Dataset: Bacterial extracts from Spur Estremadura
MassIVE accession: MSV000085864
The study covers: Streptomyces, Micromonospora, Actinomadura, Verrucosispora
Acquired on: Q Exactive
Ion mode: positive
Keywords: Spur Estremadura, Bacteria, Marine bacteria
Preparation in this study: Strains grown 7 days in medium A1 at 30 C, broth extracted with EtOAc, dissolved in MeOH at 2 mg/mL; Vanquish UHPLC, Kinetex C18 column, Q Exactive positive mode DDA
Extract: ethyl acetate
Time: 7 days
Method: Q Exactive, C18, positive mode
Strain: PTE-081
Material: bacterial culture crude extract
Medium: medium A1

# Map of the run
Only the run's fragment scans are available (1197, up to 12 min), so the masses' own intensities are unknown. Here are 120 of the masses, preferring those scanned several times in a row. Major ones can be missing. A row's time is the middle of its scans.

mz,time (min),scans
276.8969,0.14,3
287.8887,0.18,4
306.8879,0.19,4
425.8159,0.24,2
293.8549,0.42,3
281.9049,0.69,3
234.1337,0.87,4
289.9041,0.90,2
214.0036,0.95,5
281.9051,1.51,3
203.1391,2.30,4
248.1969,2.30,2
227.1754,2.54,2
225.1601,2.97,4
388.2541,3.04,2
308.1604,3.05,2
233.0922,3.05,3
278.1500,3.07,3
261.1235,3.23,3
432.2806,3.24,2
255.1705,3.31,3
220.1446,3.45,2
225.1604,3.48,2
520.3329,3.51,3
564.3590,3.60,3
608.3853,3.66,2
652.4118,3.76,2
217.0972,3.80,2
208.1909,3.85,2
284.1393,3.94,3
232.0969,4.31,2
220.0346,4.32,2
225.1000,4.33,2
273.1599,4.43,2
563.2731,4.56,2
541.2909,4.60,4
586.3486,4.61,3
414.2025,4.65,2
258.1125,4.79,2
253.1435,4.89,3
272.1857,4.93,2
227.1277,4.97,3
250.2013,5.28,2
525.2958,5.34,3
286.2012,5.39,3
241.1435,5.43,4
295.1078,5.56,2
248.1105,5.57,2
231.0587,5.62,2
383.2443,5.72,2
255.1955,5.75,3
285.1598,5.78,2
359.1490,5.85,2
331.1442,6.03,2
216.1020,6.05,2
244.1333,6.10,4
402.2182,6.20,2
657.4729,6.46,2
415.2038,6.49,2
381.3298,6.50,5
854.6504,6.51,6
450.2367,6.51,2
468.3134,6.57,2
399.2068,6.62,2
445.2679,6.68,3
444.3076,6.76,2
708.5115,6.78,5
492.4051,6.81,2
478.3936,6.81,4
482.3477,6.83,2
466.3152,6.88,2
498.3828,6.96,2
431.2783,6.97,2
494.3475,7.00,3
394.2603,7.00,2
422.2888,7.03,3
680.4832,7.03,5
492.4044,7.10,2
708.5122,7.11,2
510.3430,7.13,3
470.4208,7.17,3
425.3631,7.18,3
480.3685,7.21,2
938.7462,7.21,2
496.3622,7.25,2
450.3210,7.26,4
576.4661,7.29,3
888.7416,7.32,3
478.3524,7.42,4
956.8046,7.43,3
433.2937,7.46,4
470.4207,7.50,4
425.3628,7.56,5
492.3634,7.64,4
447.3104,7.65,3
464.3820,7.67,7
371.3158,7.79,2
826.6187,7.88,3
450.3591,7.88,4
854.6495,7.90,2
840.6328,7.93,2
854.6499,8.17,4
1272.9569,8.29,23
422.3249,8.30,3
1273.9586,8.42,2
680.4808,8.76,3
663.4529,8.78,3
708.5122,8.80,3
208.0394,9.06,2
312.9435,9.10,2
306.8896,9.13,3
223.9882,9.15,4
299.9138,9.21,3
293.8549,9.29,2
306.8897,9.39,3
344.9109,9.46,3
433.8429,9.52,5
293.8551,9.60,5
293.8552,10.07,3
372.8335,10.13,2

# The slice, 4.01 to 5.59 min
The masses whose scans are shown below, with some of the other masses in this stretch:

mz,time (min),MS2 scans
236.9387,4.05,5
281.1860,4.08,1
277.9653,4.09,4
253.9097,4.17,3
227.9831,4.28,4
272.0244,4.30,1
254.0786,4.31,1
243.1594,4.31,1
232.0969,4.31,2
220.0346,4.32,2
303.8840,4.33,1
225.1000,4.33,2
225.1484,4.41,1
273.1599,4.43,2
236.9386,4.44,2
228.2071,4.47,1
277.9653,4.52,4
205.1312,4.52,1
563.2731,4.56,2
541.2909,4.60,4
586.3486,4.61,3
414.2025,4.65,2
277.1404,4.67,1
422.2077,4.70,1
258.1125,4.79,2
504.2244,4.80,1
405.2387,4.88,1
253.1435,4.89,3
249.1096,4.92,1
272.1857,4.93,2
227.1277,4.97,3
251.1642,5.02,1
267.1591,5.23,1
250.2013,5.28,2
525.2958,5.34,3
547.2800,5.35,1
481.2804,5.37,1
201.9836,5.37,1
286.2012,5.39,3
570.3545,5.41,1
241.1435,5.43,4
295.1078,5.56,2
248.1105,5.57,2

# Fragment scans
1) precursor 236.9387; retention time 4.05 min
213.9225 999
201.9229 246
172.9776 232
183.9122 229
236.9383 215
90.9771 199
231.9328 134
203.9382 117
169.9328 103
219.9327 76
Reads as inorganic or metal-containing ion. (p = 0.80)

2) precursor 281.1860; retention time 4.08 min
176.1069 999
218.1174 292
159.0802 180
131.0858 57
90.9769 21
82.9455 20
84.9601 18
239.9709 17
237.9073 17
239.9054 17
Best ion formula, uncertain: C15H25N2O3+. (p = 0.77).
Annotated peaks:
  131.0858 C10H11+ (loss of C5H14N2O3)
  176.1069 C11H14NO+ (loss of C4H11NO2)
  218.1174 C13H16NO2+

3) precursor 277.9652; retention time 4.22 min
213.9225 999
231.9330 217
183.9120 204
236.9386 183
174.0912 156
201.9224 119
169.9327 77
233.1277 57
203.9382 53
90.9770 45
Reads as inorganic or metal-containing ion. (p = 0.80)

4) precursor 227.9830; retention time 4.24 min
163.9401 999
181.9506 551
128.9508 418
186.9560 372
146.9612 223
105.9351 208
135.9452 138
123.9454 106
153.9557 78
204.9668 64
Reads as inorganic or metal-containing ion. (p = 0.80)

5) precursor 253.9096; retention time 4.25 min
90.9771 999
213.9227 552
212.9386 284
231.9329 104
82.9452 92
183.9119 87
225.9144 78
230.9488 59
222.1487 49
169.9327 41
Reads as inorganic or metal-containing ion. (p = 0.80)

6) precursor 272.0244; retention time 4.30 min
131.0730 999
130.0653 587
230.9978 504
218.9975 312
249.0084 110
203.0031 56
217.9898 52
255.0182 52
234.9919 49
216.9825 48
Probably not a sample metabolite as such: iron adduct ion, FeC12H12N2O2+. (p = 0.83)

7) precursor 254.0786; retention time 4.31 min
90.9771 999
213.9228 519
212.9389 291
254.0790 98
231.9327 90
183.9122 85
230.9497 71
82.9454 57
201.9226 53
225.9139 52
The ion is C13H13NNaO3+. Another ion of the same compound would help confirm this. Some main peaks are unassigned, so the spectrum may be mixed.

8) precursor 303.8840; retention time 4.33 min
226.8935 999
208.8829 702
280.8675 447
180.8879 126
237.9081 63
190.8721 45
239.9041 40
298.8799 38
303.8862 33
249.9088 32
Reads as inorganic or metal-containing ion. (p = 0.80)

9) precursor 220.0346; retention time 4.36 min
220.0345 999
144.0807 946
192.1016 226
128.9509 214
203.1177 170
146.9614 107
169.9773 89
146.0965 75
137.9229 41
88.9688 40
Reads as inorganic or metal-containing ion. (p = 0.80)

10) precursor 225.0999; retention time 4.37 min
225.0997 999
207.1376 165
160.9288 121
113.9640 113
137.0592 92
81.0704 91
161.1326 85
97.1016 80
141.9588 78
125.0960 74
Low-mass fragments fit 81.0704 C6H9+.

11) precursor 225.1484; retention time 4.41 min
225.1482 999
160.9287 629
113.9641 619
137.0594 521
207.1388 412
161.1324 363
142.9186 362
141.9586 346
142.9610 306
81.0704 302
The ion is C13H21O3+. (p = 0.95).
Annotated peaks:
  81.0704 C6H9+ (loss of C7H12O3)
  137.0594 C8H9O2+ (loss of C5H12O)
  161.1324 C12H17+ (loss of CH2O2 + H2O)
  207.1388 C13H19O2+ (loss of H2O)
  225.1482 C13H21O3+ (precursor)

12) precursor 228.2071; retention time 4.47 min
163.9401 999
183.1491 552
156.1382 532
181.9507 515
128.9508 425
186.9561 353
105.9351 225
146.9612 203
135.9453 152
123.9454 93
Reads as inorganic or metal-containing ion. (p = 0.80)

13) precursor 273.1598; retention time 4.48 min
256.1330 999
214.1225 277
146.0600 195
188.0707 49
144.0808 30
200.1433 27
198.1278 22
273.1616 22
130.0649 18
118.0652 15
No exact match. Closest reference: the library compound, O=C(O)CNCc1c[nH]c2ccccc12 ([M+H]+ 205.0972), shifted by +68.0626 (+C5H8). (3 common, 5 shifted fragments) Formula C16H20N2O2, [M+H]+. The formula is firmer than the structure.
Annotated peaks:
  118.0652 C8H8N+ (loss of C8H13NO2)
  130.0649 C9H8N+ (loss of C7H13NO2)
  144.0808 C10H10N+ (loss of C6H11NO2)
  146.0600 C9H8NO+ (loss of C7H13NO)
  188.0707 C11H10NO2+ (loss of C5H11N)
  198.1278 C14H16N+ (loss of C2H5NO2)
  200.1433 C14H18N+ (loss of C2H3NO2)
  214.1225 C14H16NO+ (loss of C2H5NO)
  256.1330 C16H18NO2+ (loss of NH3)
  273.1616 C16H21N2O2+ (precursor)

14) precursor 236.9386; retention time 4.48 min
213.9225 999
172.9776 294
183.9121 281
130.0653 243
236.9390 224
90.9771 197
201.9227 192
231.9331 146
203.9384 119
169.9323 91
Reads as inorganic or metal-containing ion. (p = 0.80)

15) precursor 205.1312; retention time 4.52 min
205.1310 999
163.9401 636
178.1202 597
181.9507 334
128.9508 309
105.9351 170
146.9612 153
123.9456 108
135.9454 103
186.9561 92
Reads as inorganic or metal-containing ion. (p = 0.80)

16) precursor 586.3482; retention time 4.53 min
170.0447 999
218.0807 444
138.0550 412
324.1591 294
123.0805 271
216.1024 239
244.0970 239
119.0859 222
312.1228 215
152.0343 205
Low-mass fragments fit 119.0859 C9H11+. Formula candidates: C30H53NO8P+, score 0.10.

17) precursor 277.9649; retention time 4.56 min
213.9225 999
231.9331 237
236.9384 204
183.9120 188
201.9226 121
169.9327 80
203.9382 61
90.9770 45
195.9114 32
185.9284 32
Reads as inorganic or metal-containing ion. (p = 0.80)

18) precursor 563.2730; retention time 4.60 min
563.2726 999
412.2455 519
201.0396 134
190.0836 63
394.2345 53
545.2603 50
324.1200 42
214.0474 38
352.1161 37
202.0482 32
Formula candidates: C30H40N2NaO7+, score 0.56; C25H44N2O10P+, score 0.41. Top candidate: [M+Na]+ of C30H40N2O7. Under C30H40N2NaO7+: fragments: 412.2455 C23H35NNaO4+, 394.2345 C23H33NNaO3+, 352.1161 C18H19NNaO5+, 324.1200 C17H19NNaO4+, 214.0474 C10H9NNaO3+, 202.0482 C9H9NNaO3+, 201.0396 C8H9O6+, 190.0836 C9H13NNaO2+.

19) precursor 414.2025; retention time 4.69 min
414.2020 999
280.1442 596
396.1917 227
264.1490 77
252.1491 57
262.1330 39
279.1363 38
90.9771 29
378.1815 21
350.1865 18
Likely formula C22H27N3O5 ([M+H]+, ion C22H28N3O5+). (p = 0.90).
Annotated peaks:
  252.1491 C16H18N3+ (loss of C6H10O5)
  264.1490 C17H18N3+ (loss of C5H10O5)
  280.1442 C17H18N3O+ (loss of C5H10O4)
  396.1917 C22H26N3O4+ (loss of H2O)
  414.2020 C22H28N3O5+ (precursor)

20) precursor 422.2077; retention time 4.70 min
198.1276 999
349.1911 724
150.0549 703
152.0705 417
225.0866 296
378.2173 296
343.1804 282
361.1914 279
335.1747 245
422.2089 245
Likely formula C24H27N3O4 ([M+H]+, ion C24H28N3O4+). (p = 0.92).
Annotated peaks:
  150.0549 C8H8NO2+
  152.0705 C8H10NO2+
  198.1276 C14H16N+
  225.0866 C10H13N2O4+ (loss of C14H15N)
  335.1747 C21H23N2O2+ (loss of C3H5NO2)
  343.1804 C23H23N2O+ (loss of CH5NO3)
  349.1911 C22H25N2O2+ (loss of C2H3NO2)
  361.1914 C23H25N2O2+ (loss of CH3NO2)
  378.2173 C23H28N3O2+ (loss of CO2)
  422.2089 C24H28N3O4+ (precursor)

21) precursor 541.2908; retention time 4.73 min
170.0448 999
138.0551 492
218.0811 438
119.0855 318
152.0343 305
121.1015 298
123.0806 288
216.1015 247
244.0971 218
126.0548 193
Low-mass fragments fit 138.0551 C7H8NO2+, 123.0806 C8H11O+, 121.1015 C9H13+, 119.0855 C9H11+. Formula candidates: C30H41N2O7+, score 0.39.

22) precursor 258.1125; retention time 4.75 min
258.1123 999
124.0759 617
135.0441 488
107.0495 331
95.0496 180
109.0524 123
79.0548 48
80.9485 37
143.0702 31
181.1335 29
Likely formula C15H15NO3 ([M+H]+, ion C15H16NO3+). (p = 0.97).
Annotated peaks:
  79.0548 C6H7+ (loss of C9H9NO3)
  95.0496 C6H7O+ (loss of C9H9NO2)
  107.0495 C7H7O+ (loss of C8H9NO2)
  109.0524 C6H7NO+•
  124.0759 C7H10NO+ (loss of C8H6O2)
  135.0441 C8H7O2+ (loss of C7H9NO)
  143.0702 C7H11O3+ (loss of C8H5N)
  258.1123 C15H16NO3+ (precursor)

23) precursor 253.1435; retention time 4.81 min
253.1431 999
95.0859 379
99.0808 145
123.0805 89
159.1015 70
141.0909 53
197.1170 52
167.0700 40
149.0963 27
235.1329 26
Likely formula C14H20O4 ([M+H]+, ion C14H21O4+). (p = 0.89).
Annotated peaks:
  95.0859 C7H11+ (loss of C7H10O4)
  99.0808 C6H11O+ (loss of C8H10O3)
  123.0805 C8H11O+ (loss of C6H10O3)
  141.0909 C8H13O2+ (loss of C6H8O2)
  149.0963 C10H13O+ (loss of C4H8O3)
  159.1015 C8H15O3+ (loss of C6H6O)
  167.0700 C9H11O3+ (loss of C5H10O)
  197.1170 C11H17O3+ (loss of C3H4O)
  235.1329 C14H19O3+ (loss of H2O)
  253.1431 C14H21O4+ (precursor)

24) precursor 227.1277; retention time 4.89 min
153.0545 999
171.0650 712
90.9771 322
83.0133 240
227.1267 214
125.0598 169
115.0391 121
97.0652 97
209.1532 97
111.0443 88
Likely formula C12H18O4 ([M+H]+, ion C12H19O4+). (p = 0.94).
Annotated peaks:
  83.0133 C4H3O2+ (loss of C8H16O2)
  97.0652 C6H9O+ (loss of C6H10O3)
  111.0443 C6H7O2+ (loss of C6H12O2)
  115.0391 C5H7O3+ (loss of C7H12O)
  125.0598 C7H9O2+ (loss of C5H10O2)
  153.0545 C8H9O3+ (loss of C4H10O)
  171.0650 C8H11O4+ (loss of C4H8)
  227.1267 C12H19O4+ (precursor)

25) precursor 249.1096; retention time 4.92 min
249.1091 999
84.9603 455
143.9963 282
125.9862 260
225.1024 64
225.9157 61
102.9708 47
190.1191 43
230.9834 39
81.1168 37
Elutes with scan 24, and together they fit one molecule, C12H18O4, as [M+H]+ there and [M+Na]+ here. That would make the ion C12H18NaO4+.

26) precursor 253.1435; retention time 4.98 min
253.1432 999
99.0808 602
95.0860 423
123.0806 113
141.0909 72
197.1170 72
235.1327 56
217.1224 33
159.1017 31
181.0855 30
Likely formula C14H20O4 ([M+H]+, ion C14H21O4+). (p = 0.88).
Annotated peaks:
  95.0860 C7H11+ (loss of C7H10O4)
  99.0808 C6H11O+ (loss of C8H10O3)
  123.0806 C8H11O+ (loss of C6H10O3)
  141.0909 C8H13O2+ (loss of C6H8O2)
  159.1017 C8H15O3+ (loss of C6H6O)
  181.0855 C10H13O3+ (loss of C4H8O)
  197.1170 C11H17O3+ (loss of C3H4O)
  217.1224 C14H17O2+ (loss of 2 H2O)
  235.1327 C14H19O3+ (loss of H2O)
  253.1432 C14H21O4+ (precursor)

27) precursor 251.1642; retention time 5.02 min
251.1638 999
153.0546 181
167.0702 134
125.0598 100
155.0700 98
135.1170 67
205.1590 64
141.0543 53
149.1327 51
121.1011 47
The ion is C15H23O3+. (p = 1.00).
Annotated peaks:
  121.1011 C9H13+ (loss of C6H10O3)
  125.0598 C7H9O2+ (loss of C8H14O)
  135.1170 C10H15+ (loss of C5H8O3)
  141.0543 C7H9O3+ (loss of C8H14)
  149.1327 C11H17+ (loss of C4H6O3)
  153.0546 C8H9O3+ (loss of C7H14)
  155.0700 C8H11O3+ (loss of C7H12)
  167.0702 C9H11O3+ (loss of C6H12)
  205.1590 C14H21O+ (loss of CH2O2)
  251.1638 C15H23O3+ (precursor)

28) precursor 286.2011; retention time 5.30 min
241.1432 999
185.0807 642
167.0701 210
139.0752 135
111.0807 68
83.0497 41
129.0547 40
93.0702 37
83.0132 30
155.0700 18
The ion is C15H28NO4+. (p = 1.00).
Annotated peaks:
  83.0497 C5H7O+
  111.0807 C7H11O+ (loss of C8H17NO3)
  129.0547 C6H9O3+ (loss of C9H19NO)
  139.0752 C8H11O2+ (loss of C7H17NO2)
  185.0807 C9H13O4+ (loss of C6H15N)
  241.1432 C13H21O4+ (loss of C2H7N)

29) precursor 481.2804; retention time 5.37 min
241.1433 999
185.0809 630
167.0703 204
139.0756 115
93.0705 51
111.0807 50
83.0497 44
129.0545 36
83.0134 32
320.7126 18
The ion is C26H41O8+. (p = 0.98).
Annotated peaks:
  83.0497 C5H7O+
  93.0705 C7H9+
  111.0807 C7H11O+
  139.0756 C8H11O2+
  167.0703 C9H11O3+
  185.0809 C9H13O4+
  241.1433 C13H21O4+

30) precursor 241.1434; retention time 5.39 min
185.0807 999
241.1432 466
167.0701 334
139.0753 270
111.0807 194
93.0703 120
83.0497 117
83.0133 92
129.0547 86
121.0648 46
Likely formula C13H20O4 ([M+H]+, ion C13H21O4+). (p = 0.96).
Annotated peaks:
  83.0133 C4H3O2+ (loss of C9H18O2)
  83.0497 C5H7O+ (loss of C8H14O3)
  93.0703 C7H9+ (loss of C6H12O4)
  111.0807 C7H11O+ (loss of C6H10O3)
  121.0648 C8H9O+ (loss of C5H12O3)
  129.0547 C6H9O3+ (loss of C7H12O)
  139.0753 C8H11O2+ (loss of C5H10O2)
  167.0701 C9H11O3+ (loss of C4H10O)
  185.0807 C9H13O4+ (loss of C4H8)
  241.1432 C13H21O4+ (precursor)

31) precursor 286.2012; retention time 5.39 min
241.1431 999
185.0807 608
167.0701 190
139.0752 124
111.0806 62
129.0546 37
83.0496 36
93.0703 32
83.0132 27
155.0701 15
The ion is C15H28NO4+. (p = 1.00).
Annotated peaks:
  111.0806 C7H11O+ (loss of C8H17NO3)
  139.0752 C8H11O2+ (loss of C7H17NO2)
  185.0807 C9H13O4+ (loss of C6H15N)
  241.1431 C13H21O4+ (loss of C2H7N)

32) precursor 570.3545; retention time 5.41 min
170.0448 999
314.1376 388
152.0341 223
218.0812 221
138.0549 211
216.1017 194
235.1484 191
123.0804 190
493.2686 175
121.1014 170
Low-mass fragments fit 121.1014 C9H13+. Formula candidates: C28H54NNaO7P+, score 0.11.

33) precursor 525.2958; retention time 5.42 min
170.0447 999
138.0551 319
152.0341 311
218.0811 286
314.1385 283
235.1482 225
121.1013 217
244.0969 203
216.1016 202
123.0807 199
Low-mass fragments fit 123.0807 C8H11O+, 121.1013 C9H13+. Formula candidates: C30H41N2O6+, score 0.45.

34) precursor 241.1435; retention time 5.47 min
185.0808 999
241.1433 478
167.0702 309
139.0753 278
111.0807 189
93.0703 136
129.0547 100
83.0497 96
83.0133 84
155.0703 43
Likely formula C13H20O4 ([M+H]+, ion C13H21O4+). (p = 0.96).
Annotated peaks:
  83.0133 C4H3O2+ (loss of C9H18O2)
  83.0497 C5H7O+ (loss of C8H14O3)
  93.0703 C7H9+ (loss of C6H12O4)
  111.0807 C7H11O+ (loss of C6H10O3)
  129.0547 C6H9O3+ (loss of C7H12O)
  139.0753 C8H11O2+ (loss of C5H10O2)
  155.0703 C8H11O3+ (loss of C5H10O)
  167.0702 C9H11O3+ (loss of C4H10O)
  185.0808 C9H13O4+ (loss of C4H8)
  241.1433 C13H21O4+ (precursor)

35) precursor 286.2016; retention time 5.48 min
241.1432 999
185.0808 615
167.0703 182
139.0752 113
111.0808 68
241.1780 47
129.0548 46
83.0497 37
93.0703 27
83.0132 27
The ion is C15H28NO4+. (p = 1.00).
Annotated peaks:
  111.0808 C7H11O+ (loss of C8H17NO3)
  129.0548 C6H9O3+ (loss of C9H19NO)
  139.0752 C8H11O2+ (loss of C7H17NO2)
  185.0808 C9H13O4+ (loss of C6H15N)
  241.1432 C13H21O4+ (loss of C2H7N)

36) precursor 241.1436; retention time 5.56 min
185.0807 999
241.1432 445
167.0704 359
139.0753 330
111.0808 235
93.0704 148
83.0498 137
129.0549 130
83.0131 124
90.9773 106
Likely formula C13H20O4 ([M+H]+, ion C13H21O4+). (p = 0.96).
Annotated peaks:
  83.0131 C4H3O2+ (loss of C9H18O2)
  83.0498 C5H7O+ (loss of C8H14O3)
  93.0704 C7H9+ (loss of C6H12O4)
  111.0808 C7H11O+ (loss of C6H10O3)
  129.0549 C6H9O3+ (loss of C7H12O)
  139.0753 C8H11O2+ (loss of C5H10O2)
  167.0704 C9H11O3+ (loss of C4H10O)
  185.0807 C9H13O4+ (loss of C4H8)
  241.1432 C13H21O4+ (precursor)

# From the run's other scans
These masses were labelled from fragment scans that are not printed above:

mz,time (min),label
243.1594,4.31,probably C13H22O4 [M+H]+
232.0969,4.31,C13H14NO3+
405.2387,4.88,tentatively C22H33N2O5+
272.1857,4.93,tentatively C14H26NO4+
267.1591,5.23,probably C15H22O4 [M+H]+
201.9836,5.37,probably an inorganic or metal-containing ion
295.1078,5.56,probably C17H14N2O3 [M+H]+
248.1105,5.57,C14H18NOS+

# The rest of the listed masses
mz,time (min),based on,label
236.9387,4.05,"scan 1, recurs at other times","probably an inorganic or metal-containing ion (perhaps background, or a peak's tail)"
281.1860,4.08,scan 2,tentatively C15H25N2O3+
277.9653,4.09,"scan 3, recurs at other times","probably an inorganic or metal-containing ion (perhaps background, or a peak's tail)"
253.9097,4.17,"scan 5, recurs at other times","probably an inorganic or metal-containing ion (perhaps background, or a peak's tail)"
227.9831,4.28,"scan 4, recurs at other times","probably an inorganic or metal-containing ion (perhaps background, or a peak's tail)"
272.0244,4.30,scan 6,probably an iron adduct ion
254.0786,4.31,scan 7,probably C13H13NNaO3+ (the spectrum may be mixed)
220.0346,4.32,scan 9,probably an inorganic or metal-containing ion
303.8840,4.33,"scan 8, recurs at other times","probably an inorganic or metal-containing ion (perhaps background, or a peak's tail)"
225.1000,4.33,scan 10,no label
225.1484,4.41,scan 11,C13H21O3+
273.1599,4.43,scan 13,probably C16H20N2O2 [M+H]+
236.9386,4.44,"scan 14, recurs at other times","probably an inorganic or metal-containing ion (perhaps background, or a peak's tail)"
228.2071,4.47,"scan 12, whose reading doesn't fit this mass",no label
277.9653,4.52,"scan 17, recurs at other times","probably an inorganic or metal-containing ion (perhaps background, or a peak's tail)"
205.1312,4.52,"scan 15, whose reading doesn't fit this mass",no label
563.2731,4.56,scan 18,no label
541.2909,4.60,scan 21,no label
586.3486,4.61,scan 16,no label
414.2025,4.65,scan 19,probably C22H27N3O5 [M+H]+
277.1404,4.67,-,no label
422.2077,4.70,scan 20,probably C24H27N3O4 [M+H]+
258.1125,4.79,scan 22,probably C15H15NO3 [M+H]+
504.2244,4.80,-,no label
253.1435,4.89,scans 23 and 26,probably C14H20O4 [M+H]+
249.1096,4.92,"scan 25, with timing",probably [M+Na]+ of the molecule that gives 227.1277 (C12H18O4)
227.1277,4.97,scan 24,probably C12H18O4 [M+H]+
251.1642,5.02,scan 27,C15H23O3+
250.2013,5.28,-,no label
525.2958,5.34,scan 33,no label
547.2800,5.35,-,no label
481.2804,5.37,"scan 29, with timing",probably [2M+H]+ of the molecule that gives 241.1435 (C13H20O4)
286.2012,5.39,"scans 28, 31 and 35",C15H28NO4+
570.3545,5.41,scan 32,no label
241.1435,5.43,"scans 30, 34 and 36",probably C13H20O4 [M+H]+

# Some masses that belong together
- At 4.97 min, 2 masses probably come from one molecule, C12H18O4: 227.1277 [M+H]+ and 249.1096 [M+Na]+.
- At 5.43 min, 2 masses probably come from one molecule, C13H20O4: 241.1435 [M+H]+ and 481.2804 [2M+H]+.